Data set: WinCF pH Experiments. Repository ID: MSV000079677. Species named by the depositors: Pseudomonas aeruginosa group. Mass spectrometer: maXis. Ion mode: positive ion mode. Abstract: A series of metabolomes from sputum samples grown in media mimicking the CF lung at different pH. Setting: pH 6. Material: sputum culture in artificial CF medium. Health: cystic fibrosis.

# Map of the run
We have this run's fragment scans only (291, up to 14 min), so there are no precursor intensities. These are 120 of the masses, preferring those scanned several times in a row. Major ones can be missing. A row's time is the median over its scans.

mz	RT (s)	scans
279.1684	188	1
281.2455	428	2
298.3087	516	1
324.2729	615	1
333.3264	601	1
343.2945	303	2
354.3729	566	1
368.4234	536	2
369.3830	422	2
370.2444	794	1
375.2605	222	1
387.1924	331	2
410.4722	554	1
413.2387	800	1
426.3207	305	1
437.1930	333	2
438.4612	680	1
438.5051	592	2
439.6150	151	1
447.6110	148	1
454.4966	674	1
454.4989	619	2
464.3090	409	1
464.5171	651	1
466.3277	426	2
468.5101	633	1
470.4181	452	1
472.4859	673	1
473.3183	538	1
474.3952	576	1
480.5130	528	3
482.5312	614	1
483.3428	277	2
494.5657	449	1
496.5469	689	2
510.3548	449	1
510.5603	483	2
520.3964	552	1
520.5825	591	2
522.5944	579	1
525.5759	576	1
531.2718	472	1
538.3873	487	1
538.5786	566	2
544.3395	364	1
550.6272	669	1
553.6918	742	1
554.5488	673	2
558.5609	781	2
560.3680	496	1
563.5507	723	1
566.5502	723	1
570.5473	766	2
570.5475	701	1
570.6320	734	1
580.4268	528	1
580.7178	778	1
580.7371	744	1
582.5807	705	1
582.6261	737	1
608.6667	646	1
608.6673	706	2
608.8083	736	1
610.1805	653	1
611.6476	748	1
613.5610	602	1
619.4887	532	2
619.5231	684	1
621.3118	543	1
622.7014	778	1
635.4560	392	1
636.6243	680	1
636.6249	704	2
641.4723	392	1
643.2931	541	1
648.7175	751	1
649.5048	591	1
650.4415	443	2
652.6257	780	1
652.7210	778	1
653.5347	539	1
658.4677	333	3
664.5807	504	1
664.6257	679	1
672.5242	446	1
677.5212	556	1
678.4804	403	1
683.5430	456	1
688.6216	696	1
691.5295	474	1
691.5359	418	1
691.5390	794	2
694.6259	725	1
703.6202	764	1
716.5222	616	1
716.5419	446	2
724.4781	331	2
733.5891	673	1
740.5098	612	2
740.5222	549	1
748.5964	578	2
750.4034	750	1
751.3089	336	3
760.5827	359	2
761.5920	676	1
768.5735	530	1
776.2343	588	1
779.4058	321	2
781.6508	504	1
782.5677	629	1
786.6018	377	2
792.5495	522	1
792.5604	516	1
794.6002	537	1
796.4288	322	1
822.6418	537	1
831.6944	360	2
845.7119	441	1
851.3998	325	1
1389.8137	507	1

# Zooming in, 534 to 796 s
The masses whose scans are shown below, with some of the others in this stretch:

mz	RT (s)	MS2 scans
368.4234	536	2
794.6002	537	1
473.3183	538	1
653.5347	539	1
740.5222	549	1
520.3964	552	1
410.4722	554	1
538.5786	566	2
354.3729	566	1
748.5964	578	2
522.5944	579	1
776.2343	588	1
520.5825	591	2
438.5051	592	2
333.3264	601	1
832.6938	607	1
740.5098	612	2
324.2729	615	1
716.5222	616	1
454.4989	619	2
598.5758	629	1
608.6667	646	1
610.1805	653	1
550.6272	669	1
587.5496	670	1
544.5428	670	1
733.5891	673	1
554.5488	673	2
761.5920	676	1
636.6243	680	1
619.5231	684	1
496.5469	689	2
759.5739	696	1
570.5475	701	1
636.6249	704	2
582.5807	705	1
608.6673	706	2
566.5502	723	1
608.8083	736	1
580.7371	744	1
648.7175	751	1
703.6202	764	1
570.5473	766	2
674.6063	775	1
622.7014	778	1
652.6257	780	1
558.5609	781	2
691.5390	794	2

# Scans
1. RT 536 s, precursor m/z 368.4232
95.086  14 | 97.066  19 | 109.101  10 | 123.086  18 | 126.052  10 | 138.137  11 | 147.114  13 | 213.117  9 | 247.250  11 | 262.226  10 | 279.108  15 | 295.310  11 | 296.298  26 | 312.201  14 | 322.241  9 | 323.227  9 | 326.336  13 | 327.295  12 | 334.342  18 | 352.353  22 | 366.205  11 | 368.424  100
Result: Small ions: 109.101 C8H13+, 97.066 C6H9O+, 95.086 C7H11+.

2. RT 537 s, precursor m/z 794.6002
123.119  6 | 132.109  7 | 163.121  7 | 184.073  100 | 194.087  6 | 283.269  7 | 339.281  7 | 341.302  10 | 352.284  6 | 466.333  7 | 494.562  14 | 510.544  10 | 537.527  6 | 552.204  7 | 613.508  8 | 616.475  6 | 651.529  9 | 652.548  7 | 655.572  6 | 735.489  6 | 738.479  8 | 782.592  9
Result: A weak lead: PC O-38:5, C46H84NO7P, [M+H]+. This scan alone may not settle the call.
Assigned peaks:
184.073 = C5H15NO4P+
352.284 = C21H38NO3+

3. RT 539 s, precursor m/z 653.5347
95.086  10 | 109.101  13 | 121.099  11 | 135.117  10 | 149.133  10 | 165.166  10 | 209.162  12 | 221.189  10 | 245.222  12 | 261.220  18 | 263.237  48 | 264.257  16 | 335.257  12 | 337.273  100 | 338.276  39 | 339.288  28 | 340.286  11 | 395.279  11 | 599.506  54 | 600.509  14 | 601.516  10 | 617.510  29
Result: Best ion formula, uncertain: C39H73O7+.
Assigned peaks:
95.086 = C7H11+
109.101 = C8H13+
135.117 = C10H15+
149.133 = C11H17+
221.189 = C15H25O+
261.220 = C18H29O+
263.237 = C18H31O+
335.257 = C21H35O3+
337.273 = C21H37O3+
339.288 = C21H39O3+
395.279 = C23H39O5+
599.506 = C39H67O4+ (3 H2O lost)
617.510 = C39H69O5+ (2 H2O lost)

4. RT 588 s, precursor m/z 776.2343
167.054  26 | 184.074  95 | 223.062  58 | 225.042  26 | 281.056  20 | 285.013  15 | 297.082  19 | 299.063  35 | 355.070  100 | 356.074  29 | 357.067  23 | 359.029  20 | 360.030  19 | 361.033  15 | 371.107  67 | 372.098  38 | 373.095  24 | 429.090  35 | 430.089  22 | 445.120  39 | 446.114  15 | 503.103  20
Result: Reads as siloxane background ion. This scan alone may not settle the call.

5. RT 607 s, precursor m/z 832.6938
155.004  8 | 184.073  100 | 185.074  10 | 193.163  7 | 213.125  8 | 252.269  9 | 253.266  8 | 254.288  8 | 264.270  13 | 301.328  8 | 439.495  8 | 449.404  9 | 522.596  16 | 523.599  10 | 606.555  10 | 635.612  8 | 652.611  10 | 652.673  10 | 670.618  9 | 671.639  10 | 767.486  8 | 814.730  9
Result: A weak lead: SM 42:1;O3, C47H95N2O7P, [M+H]+. What was isolated is the M+1 isotope of that ion.

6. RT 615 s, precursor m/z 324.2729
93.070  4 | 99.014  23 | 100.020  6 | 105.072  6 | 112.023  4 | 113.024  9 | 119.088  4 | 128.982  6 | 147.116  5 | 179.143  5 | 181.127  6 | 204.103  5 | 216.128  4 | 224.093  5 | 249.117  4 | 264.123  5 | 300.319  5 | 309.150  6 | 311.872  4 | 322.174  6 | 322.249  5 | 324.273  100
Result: Small ions: 93.070 C7H9+.

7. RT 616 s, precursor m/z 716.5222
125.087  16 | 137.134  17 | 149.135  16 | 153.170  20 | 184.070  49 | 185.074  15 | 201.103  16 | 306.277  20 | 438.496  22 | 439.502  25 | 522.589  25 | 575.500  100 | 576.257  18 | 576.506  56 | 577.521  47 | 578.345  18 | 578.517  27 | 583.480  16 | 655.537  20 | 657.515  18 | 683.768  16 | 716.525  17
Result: Best ion formula, uncertain: C39H75NO8P+.

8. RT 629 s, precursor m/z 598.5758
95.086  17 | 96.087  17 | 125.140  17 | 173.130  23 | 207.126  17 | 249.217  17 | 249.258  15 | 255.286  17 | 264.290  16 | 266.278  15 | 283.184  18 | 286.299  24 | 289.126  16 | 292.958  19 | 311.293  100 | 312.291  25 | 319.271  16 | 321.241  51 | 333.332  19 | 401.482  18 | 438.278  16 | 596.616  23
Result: Best ion formula, uncertain: C37H76NO4+. Some main peaks are unassigned, so the spectrum may be mixed.

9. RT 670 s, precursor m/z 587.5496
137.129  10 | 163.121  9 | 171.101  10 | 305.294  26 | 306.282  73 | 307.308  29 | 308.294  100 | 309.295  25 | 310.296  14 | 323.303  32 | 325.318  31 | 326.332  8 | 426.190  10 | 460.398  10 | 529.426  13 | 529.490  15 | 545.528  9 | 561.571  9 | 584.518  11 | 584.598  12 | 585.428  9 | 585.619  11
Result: Ion C38H71N2O2+, likely [M+H]+ of C38H70N2O2; structure open.

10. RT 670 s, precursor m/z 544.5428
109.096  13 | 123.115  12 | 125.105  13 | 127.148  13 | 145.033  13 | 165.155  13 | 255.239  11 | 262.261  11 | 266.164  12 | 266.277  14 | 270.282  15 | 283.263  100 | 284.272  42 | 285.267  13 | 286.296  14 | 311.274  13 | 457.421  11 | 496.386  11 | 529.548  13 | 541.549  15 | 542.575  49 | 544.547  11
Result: Small ions: 127.148 C9H19+.

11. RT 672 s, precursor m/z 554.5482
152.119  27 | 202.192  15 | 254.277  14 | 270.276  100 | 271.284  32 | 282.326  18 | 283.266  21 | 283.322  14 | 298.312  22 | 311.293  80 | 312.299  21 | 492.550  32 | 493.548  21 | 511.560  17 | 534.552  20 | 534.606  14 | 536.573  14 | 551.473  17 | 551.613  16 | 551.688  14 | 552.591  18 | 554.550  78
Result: Best ion formula, uncertain: C35H72NO3+. This scan alone may not settle the call. Some main peaks are unassigned, so the spectrum may be mixed.

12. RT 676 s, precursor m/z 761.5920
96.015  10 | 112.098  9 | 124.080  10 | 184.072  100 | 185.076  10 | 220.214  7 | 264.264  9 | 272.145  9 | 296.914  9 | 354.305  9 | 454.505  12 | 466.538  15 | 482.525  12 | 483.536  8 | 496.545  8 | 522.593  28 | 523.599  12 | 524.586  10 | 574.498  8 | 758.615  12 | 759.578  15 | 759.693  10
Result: Best ion formula, uncertain: C42H83NO8P+. What was isolated is the M+1 isotope of that ion.

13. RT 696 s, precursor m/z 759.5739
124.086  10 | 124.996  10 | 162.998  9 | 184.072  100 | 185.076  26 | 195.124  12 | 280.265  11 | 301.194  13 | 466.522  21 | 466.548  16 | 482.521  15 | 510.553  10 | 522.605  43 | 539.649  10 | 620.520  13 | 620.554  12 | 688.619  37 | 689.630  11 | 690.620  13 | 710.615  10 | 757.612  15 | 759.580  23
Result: Small ions: 124.086 C6H10N3+.

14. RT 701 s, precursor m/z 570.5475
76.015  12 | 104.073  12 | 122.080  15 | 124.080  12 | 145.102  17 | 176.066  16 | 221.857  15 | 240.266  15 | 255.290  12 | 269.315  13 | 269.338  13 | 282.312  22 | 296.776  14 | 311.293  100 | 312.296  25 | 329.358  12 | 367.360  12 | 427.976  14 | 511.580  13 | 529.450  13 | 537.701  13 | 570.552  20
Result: Best ion formula, uncertain: C35H72NO4+. This scan alone may not settle the call. Some main peaks are unassigned, so the spectrum may be mixed.

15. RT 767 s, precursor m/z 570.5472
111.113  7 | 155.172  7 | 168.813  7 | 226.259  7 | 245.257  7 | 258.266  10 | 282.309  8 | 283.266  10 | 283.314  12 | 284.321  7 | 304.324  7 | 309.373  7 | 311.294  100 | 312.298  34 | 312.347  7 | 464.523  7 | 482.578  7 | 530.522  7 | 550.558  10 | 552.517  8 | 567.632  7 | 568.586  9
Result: No confident match or formula.

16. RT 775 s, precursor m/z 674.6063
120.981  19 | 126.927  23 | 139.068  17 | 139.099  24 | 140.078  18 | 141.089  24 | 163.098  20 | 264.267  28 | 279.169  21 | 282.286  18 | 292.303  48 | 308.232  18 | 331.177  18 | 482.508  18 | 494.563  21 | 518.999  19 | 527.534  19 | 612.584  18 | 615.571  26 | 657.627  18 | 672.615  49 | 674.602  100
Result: Best ion formula, uncertain: C41H81NNaO4+. Another ion of the same compound would help confirm this.

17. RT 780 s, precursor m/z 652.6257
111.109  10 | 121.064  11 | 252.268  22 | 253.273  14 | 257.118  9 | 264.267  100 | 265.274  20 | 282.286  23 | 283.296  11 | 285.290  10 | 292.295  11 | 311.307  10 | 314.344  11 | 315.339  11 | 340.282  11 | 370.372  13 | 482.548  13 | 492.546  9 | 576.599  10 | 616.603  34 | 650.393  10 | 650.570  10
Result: Probably Cer 41:1;O3, C41H81NO4, as [M+H]+.
Assigned peaks:
121.064 = C8H9O+
252.268 = C17H34N+
264.267 = C18H34N+
340.282 = C20H38NO3+
616.603 = C41H78NO2+ (2 H2O lost)

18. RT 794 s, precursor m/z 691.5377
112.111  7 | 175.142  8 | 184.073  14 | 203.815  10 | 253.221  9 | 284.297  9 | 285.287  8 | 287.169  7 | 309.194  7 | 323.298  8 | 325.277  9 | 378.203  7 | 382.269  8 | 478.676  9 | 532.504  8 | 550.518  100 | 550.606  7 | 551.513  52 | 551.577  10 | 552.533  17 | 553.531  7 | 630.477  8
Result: Best ion formula, uncertain: C37H76N2O7P+. This scan alone may not settle the call.
Assigned peaks:
184.073 = C5H15NO4P+
378.203 = C17H33NO6P+
382.269 = C18H41NO5P+
550.518 = C35H68NO3+
551.513 = C34H67N2O3+
552.533 = C35H70NO3+
553.531 = C34H69N2O3+

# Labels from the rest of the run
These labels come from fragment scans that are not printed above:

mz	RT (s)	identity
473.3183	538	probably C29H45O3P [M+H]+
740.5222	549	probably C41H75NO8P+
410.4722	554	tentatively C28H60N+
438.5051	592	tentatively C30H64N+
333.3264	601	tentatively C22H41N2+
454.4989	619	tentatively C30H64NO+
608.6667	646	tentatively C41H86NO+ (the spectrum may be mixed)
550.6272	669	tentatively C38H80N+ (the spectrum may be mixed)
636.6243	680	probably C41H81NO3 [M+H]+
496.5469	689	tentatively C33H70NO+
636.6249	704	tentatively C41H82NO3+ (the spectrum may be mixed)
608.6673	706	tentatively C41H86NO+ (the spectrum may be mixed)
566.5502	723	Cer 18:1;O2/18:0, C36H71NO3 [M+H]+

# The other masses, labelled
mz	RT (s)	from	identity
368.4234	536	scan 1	unassigned
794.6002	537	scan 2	tentatively PC O-38:5, C46H84NO7P [M+H]+
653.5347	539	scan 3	tentatively C39H73O7+
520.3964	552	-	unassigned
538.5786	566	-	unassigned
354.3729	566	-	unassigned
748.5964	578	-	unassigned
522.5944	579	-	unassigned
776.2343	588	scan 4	probably a siloxane background ion
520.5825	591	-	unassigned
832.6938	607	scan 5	perhaps an isotope peak of C47H96N2O7P+
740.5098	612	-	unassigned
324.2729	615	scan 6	unassigned
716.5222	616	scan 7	tentatively C39H75NO8P+
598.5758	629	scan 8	tentatively C37H76NO4+ (the spectrum may be mixed)
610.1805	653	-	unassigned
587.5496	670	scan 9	probably C38H70N2O2 [M+H]+
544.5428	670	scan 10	unassigned
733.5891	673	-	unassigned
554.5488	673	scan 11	tentatively C35H72NO3+ (the spectrum may be mixed)
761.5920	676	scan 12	perhaps an isotope peak of C42H83NO8P+
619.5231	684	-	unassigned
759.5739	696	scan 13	unassigned
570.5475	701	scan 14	tentatively C35H72NO4+ (the spectrum may be mixed)
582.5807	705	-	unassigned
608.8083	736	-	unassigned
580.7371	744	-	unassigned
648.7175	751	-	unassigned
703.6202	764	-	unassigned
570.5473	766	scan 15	unassigned
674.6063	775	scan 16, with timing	probably [M+Na]+ of the molecule that gives 652.6257 (likely Cer 41:1;O3)
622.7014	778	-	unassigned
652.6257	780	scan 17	likely Cer 41:1;O3, C41H81NO4 [M+H]+
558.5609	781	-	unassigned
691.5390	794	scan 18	tentatively C37H76N2O7P+

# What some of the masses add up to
- At 780 s, 2 masses probably come from one molecule, likely Cer 41:1;O3 (C41H81NO4): 652.6257 [M+H]+ and 674.6063 [M+Na]+.